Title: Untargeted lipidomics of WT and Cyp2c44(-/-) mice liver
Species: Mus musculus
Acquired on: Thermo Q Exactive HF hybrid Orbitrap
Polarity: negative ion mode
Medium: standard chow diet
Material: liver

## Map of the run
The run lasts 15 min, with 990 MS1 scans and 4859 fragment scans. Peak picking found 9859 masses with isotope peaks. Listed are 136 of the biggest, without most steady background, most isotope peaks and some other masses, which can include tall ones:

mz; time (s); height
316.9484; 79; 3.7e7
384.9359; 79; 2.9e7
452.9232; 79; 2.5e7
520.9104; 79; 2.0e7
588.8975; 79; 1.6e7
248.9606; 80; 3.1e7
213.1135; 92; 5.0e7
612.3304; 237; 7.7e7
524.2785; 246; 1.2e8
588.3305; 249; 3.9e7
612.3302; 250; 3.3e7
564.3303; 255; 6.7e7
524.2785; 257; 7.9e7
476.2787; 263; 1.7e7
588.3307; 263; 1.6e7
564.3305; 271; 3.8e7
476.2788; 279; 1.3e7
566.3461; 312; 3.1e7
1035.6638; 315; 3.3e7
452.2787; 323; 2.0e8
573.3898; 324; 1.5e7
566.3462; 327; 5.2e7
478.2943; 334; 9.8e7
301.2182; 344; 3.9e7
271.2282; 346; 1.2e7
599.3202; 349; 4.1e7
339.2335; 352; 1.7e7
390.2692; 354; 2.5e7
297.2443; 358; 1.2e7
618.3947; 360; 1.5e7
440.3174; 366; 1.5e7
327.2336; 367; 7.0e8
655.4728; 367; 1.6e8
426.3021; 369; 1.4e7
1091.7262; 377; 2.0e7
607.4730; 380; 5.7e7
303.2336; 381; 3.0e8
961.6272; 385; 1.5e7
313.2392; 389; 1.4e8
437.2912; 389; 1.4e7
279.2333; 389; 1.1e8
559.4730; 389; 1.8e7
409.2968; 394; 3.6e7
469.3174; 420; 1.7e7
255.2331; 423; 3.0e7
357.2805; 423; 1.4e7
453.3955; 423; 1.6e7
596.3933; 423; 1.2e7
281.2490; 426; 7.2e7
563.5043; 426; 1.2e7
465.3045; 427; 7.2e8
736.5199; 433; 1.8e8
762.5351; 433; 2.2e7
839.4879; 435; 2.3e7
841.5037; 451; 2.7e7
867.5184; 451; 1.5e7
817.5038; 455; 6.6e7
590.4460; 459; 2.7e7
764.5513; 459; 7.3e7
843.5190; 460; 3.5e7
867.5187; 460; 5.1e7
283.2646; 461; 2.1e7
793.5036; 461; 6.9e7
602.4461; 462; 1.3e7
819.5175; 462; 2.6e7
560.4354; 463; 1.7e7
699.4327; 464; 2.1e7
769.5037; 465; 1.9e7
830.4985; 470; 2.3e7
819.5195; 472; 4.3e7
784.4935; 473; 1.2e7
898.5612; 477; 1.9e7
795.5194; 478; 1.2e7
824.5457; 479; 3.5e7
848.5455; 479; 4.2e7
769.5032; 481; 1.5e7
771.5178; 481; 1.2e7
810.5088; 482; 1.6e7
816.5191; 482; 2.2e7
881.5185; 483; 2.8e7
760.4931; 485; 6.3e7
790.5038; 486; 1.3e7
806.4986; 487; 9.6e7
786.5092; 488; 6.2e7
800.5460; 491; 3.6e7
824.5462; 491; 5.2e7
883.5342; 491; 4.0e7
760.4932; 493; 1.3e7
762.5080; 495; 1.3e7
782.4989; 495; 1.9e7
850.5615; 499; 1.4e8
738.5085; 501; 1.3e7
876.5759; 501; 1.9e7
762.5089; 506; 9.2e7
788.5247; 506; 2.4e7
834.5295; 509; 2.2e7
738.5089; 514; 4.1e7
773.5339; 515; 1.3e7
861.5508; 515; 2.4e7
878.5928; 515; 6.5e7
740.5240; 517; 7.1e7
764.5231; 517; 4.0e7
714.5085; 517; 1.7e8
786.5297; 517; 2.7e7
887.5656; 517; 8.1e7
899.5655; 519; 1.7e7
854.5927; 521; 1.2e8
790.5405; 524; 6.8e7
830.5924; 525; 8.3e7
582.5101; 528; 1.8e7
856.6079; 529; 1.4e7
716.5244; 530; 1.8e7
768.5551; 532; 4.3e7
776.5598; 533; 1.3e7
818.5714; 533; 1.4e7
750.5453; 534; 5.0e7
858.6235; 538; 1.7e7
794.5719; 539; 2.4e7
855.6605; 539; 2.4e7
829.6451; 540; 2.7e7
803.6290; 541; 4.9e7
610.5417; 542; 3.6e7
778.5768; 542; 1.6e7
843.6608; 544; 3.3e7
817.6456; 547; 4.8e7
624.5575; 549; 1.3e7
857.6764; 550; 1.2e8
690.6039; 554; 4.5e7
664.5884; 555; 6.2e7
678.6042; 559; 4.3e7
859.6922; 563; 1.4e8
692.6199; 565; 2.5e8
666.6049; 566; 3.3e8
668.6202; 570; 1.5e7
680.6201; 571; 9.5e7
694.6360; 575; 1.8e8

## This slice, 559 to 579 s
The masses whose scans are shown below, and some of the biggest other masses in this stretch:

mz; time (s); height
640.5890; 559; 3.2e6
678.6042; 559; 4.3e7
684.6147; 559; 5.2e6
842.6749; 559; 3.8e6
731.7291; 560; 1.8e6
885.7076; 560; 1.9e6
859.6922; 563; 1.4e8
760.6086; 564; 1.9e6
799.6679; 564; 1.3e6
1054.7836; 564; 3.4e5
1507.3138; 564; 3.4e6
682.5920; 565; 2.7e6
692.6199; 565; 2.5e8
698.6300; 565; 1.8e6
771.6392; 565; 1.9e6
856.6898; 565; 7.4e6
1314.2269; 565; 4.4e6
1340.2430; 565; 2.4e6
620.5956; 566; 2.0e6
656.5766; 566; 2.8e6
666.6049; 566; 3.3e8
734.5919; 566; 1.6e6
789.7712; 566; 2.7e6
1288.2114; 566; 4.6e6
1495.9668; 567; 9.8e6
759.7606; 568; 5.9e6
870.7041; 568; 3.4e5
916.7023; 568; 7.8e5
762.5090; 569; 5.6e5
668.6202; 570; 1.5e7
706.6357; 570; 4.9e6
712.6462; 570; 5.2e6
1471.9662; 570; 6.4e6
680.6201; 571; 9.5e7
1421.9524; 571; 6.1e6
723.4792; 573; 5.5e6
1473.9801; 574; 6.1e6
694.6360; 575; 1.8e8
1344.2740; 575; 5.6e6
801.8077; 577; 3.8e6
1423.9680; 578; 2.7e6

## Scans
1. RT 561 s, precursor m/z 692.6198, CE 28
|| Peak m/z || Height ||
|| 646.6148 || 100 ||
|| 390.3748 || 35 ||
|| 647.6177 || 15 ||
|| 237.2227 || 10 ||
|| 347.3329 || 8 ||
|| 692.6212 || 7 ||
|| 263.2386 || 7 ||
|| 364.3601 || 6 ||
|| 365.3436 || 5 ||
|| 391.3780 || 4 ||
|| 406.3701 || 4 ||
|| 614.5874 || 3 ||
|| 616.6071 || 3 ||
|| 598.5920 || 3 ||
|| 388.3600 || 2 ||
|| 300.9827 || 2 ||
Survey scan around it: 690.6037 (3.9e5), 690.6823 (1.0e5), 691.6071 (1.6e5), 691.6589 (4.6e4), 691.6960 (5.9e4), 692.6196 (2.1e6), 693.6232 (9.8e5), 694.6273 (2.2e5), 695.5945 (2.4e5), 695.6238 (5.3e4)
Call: The ion is C43H82NO5-. (p = 1.00). Likely class: Sphingolipids.
Annotated peaks:
  237.2227 C16H29O-
  263.2386 C18H31O-
  347.3329 C24H43O-
  364.3601 C24H46NO-
  365.3436 C24H45O2-
  390.3748 C26H48NO-
  646.6148 C42H80NO3- (loss of CH2O2)
  692.6212 C43H82NO5- precursor

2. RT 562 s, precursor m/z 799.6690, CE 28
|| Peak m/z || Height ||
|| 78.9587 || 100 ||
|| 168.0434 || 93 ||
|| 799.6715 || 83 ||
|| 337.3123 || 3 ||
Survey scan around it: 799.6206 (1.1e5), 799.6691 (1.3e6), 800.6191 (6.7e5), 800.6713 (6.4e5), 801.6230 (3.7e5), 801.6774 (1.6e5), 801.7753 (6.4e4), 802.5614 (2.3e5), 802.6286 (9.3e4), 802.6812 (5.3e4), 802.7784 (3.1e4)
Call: The ion is C46H92N2O6P-. Another ion of the same compound would help confirm this. (p = 0.96).
Annotated peaks:
  78.9587 O3P-
  168.0434 C4H11NO4P-
  799.6715 C46H92N2O6P- precursor

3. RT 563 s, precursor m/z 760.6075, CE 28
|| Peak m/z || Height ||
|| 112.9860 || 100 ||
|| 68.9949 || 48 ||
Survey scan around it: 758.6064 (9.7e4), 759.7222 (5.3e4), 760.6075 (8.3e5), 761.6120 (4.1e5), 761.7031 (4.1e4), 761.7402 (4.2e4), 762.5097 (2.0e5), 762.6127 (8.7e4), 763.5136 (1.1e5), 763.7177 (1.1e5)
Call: Elutes with scan 1, and the two masses fit one molecule, C42H81NO3, as [M+HCOO]- there and [M+HCOO+HCOONa]- here. That would make the ion C44H83NNaO7-.
Annotated peaks:
  112.9860 C2H2NaO4-

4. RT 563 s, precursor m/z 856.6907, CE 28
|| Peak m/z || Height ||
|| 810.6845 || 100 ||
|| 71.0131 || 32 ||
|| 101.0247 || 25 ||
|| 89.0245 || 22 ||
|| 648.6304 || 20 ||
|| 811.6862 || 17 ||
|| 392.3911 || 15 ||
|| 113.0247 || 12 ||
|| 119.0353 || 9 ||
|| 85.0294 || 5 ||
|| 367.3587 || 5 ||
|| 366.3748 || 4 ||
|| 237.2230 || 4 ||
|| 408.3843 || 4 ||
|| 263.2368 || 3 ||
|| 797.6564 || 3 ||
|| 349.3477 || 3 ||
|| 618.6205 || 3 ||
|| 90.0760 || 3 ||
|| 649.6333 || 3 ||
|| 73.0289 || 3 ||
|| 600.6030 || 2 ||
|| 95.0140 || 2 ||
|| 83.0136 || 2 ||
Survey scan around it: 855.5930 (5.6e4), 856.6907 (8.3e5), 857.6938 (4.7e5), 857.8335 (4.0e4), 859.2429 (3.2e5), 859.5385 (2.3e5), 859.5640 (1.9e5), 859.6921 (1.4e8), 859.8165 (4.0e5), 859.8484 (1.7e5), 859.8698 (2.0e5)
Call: The ion is C49H94NO10-. (p = 0.99).
Annotated peaks:
  71.0131 C3H3O2-
  85.0294 C4H5O2-
  89.0245 C3H5O3-
  101.0247 C4H5O3-
  113.0247 C5H5O3-
  119.0353 C4H7O4-
  366.3748 C24H48NO-
  367.3587 C24H47O2-
  392.3911 C26H50NO-
  648.6304 C42H82NO3-
  810.6845 C48H92NO8- (loss of CH2O2)

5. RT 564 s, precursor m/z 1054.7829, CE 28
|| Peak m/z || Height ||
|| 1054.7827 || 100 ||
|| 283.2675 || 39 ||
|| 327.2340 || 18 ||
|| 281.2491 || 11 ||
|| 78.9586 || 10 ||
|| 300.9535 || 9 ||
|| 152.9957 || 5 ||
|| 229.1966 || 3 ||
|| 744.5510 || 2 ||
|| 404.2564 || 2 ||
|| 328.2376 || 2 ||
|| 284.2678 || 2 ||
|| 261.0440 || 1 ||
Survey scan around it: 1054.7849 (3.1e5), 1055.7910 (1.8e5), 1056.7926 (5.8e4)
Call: The ion is C63H109NO9P-.

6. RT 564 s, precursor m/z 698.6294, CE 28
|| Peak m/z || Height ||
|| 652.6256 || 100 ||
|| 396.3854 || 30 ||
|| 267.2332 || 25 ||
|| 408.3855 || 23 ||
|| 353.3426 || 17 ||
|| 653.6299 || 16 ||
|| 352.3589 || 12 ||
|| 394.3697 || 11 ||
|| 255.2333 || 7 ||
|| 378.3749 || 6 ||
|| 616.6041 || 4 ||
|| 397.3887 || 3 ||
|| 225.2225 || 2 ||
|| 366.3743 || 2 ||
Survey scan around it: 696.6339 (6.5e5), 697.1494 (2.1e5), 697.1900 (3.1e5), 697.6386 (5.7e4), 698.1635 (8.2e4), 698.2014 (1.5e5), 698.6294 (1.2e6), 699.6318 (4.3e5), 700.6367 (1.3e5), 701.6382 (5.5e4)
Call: The ion is C42H84NO6-. (p = 1.00). Likely class: Sphingolipids.
Annotated peaks:
  255.2333 C16H31O2-
  267.2332 C17H31O2-
  352.3589 C23H46NO-
  353.3426 C23H45O2-
  378.3749 C25H48NO-
  394.3697 C25H48NO2-
  396.3854 C25H50NO2-
  408.3855 C26H50NO2-
  652.6256 C41H82NO4- (loss of CH2O2)

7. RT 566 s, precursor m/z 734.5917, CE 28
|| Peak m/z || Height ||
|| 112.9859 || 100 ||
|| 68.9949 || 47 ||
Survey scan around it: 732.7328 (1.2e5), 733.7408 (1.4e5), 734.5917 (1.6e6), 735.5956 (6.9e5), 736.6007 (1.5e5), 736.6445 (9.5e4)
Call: The ion is C42H81NNaO7-. Another ion of the same compound would help confirm this. (p = 0.97).
Annotated peaks:
  112.9859 C2H2NaO4-

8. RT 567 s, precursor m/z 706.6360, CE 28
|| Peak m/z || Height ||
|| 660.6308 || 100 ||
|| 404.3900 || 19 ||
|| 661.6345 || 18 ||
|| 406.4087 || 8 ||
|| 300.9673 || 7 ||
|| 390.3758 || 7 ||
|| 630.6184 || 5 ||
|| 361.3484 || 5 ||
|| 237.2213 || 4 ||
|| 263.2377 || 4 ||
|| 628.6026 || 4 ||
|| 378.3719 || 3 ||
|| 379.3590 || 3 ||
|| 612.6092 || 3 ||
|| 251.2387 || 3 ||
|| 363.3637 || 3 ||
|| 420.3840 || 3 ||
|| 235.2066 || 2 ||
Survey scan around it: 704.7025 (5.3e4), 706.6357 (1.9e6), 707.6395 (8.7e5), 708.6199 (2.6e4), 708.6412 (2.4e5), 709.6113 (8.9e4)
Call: The ion is C44H84NO5-. (p = 1.00). Likely class: Sphingolipids.
Annotated peaks:
  361.3484 C25H45O-
  390.3758 C26H48NO-
  404.3900 C27H50NO-
  630.6184 C42H80NO2- (loss of C2H4O3)
  660.6308 C43H82NO3- (loss of CH2O2)

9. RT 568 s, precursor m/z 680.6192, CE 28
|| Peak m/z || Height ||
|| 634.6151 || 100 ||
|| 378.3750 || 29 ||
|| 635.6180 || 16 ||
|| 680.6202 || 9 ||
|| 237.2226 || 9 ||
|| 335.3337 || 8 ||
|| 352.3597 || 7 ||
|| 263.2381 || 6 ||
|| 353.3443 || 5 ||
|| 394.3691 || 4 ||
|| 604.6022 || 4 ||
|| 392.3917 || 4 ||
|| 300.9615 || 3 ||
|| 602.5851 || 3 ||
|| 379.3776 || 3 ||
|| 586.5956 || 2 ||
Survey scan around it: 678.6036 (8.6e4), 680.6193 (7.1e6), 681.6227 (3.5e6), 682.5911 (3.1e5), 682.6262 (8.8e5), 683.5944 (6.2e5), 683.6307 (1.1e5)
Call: The ion is C42H82NO5-. (p = 1.00). Likely class: Sphingolipids.
Annotated peaks:
  237.2226 C16H29O-
  263.2381 C18H31O-
  335.3337 C23H43O-
  352.3597 C23H46NO-
  353.3443 C23H45O2-
  378.3750 C25H48NO-
  394.3691 C25H48NO2-
  634.6151 C41H80NO3- (loss of CH2O2)
  680.6202 C42H82NO5- precursor

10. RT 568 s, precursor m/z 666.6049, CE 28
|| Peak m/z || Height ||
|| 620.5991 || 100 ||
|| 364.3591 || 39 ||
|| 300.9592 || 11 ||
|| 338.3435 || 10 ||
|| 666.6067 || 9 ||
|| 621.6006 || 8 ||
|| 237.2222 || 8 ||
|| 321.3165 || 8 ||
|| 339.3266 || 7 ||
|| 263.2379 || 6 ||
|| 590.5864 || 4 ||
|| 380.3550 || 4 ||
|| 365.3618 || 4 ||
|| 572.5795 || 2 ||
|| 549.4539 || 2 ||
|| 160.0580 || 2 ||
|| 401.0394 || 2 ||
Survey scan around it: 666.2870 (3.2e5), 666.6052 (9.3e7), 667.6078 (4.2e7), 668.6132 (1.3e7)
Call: The ion is C41H80NO5-. (p = 1.00). Likely class: Sphingolipids.
Annotated peaks:
  237.2222 C16H29O-
  263.2379 C18H31O-
  321.3165 C22H41O-
  338.3435 C22H44NO-
  339.3266 C22H43O2-
  364.3591 C24H46NO-
  620.5991 C40H78NO3- (loss of CH2O2)
  666.6067 C41H80NO5- precursor

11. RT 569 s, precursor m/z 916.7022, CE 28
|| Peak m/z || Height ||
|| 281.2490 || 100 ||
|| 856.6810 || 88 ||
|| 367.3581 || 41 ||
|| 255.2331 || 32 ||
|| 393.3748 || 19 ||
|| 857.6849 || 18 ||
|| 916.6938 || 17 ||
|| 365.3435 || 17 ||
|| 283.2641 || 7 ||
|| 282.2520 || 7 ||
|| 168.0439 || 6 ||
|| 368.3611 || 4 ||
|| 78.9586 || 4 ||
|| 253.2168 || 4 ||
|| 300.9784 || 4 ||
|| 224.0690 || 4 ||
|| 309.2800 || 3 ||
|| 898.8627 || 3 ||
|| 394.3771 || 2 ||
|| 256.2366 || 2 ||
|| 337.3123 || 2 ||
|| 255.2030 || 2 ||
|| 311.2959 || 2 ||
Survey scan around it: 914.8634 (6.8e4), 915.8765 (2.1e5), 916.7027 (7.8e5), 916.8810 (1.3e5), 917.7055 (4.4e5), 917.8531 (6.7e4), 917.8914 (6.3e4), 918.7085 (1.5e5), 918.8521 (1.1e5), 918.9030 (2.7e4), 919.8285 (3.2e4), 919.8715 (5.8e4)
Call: [M+HCOO]- of PC 42:1, C50H98NO8P (rule-based lipid annotation). Sum composition; the individual chains are not resolved.
Annotated peaks:
  78.9586 O3P-
  168.0439 C4H11NO4P-
  255.2331 C16H31O2-
  281.2490 C18H33O2-
  283.2641 C18H35O2-
  365.3435 C24H45O2-
  367.3581 C24H47O2-
  393.3748 C26H49O2-
  856.6810 C49H95NO8P- (loss of C2H4O2)
  916.6938 C51H99NO10P- precursor

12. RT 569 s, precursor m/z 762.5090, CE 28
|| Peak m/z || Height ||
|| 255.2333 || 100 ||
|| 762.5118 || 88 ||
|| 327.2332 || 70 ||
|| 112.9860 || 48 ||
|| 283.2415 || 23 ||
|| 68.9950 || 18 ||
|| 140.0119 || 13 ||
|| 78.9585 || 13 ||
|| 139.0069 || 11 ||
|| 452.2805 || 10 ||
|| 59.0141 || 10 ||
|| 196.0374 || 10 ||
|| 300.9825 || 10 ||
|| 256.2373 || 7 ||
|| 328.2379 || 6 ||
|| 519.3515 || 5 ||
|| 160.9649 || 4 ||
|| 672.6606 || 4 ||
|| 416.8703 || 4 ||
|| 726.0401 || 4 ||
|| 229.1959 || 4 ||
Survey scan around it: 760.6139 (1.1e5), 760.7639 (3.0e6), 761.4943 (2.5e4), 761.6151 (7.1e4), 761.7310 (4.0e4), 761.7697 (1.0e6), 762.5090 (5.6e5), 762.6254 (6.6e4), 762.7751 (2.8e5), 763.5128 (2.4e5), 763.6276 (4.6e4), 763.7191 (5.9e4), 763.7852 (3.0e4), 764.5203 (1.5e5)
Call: PE 16:0_22:6, C43H74NO8P, [M-H]-; phosphatidylethanolamine by its class-specific fragments.
Annotated peaks:
  59.0141 C2H3O2-
  78.9585 O3P-
  140.0119 C2H7NO4P-
  160.9649 C4H2O5P-
  196.0374 C5H11NO5P-
  255.2333 C16H31O2-
  327.2332 C22H31O2-
  762.5118 C43H73NO8P- precursor

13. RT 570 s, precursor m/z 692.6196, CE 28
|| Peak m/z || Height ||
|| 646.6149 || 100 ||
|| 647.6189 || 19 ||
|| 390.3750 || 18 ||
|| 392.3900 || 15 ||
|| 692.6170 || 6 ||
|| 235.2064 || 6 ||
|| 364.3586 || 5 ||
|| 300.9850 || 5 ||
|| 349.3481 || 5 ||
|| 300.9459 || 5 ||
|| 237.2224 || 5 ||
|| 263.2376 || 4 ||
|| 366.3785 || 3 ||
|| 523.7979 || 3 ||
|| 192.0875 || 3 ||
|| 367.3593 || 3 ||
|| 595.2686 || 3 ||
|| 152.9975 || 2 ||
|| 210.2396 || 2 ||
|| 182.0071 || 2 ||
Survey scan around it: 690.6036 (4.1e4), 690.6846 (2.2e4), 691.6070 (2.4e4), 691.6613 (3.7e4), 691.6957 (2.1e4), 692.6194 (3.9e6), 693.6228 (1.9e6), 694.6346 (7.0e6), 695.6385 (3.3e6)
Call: The ion is C43H82NO5-. (p = 1.00). Likely class: Sphingolipids.
Annotated peaks:
  235.2064 C16H27O-
  237.2224 C16H29O-
  349.3481 C24H45O-
  364.3586 C24H46NO-
  390.3750 C26H48NO-
  392.3900 C26H50NO-
  646.6149 C42H80NO3- (loss of CH2O2)
  692.6170 C43H82NO5- precursor

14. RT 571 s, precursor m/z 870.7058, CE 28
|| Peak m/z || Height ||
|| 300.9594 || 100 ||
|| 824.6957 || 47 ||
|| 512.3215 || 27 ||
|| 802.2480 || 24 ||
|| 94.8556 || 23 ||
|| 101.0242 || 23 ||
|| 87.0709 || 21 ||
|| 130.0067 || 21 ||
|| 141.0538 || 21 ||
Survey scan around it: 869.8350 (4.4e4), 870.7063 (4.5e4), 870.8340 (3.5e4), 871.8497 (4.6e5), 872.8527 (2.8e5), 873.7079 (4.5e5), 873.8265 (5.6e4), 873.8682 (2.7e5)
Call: Best ion formula, uncertain: C50H96NO10-. Much of the strong signal is not assigned to this ion.

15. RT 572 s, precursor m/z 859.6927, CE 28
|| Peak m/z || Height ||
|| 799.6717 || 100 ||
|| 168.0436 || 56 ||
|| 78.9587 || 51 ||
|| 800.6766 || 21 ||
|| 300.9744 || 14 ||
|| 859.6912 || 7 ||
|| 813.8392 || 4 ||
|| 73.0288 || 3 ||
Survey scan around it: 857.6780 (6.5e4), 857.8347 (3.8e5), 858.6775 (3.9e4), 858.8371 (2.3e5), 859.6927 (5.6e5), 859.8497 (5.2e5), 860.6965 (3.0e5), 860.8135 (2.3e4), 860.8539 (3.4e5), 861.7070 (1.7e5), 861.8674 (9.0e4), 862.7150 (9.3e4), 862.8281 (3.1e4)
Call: sphingomyelin; SM 42:1;O2; C47H95N2O6P; [M+HCOO]-.
Annotated peaks:
  78.9587 O3P-
  168.0436 C4H11NO4P-
  799.6717 C46H92N2O6P- (loss of C2H4O2)
  859.6912 C48H96N2O8P- precursor

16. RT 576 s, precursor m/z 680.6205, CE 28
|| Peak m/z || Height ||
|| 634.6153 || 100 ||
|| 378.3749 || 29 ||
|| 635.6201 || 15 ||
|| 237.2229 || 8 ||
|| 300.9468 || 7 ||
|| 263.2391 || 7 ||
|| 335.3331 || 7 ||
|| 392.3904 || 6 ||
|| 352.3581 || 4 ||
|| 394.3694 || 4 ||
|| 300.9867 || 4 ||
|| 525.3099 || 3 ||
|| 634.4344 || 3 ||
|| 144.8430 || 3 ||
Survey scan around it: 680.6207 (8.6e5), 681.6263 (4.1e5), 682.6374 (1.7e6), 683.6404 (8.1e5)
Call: The ion is C42H82NO5-. (p = 1.00). Likely class: Sphingolipids.
Annotated peaks:
  237.2229 C16H29O-
  263.2391 C18H31O-
  335.3331 C23H43O-
  352.3581 C23H46NO-
  378.3749 C25H48NO-
  392.3904 C26H50NO-
  394.3694 C25H48NO2-
  634.6153 C41H80NO3- (loss of CH2O2)

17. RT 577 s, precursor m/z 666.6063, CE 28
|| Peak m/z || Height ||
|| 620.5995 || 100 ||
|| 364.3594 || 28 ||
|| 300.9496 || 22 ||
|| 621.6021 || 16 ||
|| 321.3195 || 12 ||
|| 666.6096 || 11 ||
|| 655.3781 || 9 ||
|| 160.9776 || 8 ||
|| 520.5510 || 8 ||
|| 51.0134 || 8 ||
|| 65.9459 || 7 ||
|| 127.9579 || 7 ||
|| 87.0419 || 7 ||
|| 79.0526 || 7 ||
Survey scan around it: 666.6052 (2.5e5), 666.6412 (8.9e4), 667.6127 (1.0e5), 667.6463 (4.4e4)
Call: The ion is C41H80NO5-. (p = 0.98). Likely class: Sphingolipids. This scan alone may not settle the call.
Annotated peaks:
  364.3594 C24H46NO-
  620.5995 C40H78NO3- (loss of CH2O2)
  666.6096 C41H80NO5- precursor

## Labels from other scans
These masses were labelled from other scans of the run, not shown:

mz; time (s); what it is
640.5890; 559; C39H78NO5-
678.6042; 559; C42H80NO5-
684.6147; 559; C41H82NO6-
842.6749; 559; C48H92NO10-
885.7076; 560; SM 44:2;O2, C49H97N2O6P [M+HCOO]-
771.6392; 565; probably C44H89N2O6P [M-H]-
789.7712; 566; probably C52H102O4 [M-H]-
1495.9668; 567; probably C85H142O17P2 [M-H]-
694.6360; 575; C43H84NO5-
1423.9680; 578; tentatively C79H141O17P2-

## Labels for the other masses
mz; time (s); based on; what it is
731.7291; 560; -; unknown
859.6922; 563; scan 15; SM 42:1;O2, C47H95N2O6P [M+HCOO]-
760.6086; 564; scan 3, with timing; probably [M+HCOO+HCOONa]- of the molecule that gives 692.6199 (C42H81NO3)
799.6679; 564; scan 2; probably C46H92N2O6P-
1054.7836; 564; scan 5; probably C63H109NO9P-
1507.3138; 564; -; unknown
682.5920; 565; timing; probably [M+Cl]- of the molecule that gives 692.6199 (C42H81NO3)
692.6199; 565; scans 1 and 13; C43H82NO5-, which with 682.5920 and 760.6086 fits [M+HCOO]- of C42H81NO3
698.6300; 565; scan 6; C42H84NO6-
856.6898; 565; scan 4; C49H94NO10-
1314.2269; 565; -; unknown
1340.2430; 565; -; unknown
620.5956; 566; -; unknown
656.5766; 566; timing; probably [M+Cl]- of the molecule that gives 666.6049 (C40H79NO3)
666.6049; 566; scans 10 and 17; C41H80NO5-, which with 656.5766 and 734.5919 fits [M+HCOO]- of C40H79NO3
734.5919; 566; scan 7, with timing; probably [M+HCOO+HCOONa]- of the molecule that gives 666.6049 (C40H79NO3)
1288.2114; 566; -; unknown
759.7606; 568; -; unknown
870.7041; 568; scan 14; tentatively C50H96NO10- (the spectrum may be mixed)
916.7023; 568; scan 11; PC 42:1, C50H98NO8P [M+HCOO]-
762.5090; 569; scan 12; PE 16:0_22:6, C43H74NO8P [M-H]-
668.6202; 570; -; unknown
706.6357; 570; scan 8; C44H84NO5-
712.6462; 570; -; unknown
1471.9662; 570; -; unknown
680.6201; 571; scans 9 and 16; C42H82NO5-
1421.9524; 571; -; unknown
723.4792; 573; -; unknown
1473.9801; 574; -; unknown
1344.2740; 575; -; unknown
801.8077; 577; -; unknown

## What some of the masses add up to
- At 565 s, 3 masses probably come from one molecule, C42H81NO3: 692.6199 [M+HCOO]-, 682.5920 [M+Cl]- and 760.6086 [M+HCOO+HCOONa]-.
- At 566 s, 3 masses probably come from one molecule, C40H79NO3: 666.6049 [M+HCOO]-, 656.5766 [M+Cl]- and 734.5919 [M+HCOO+HCOONa]-.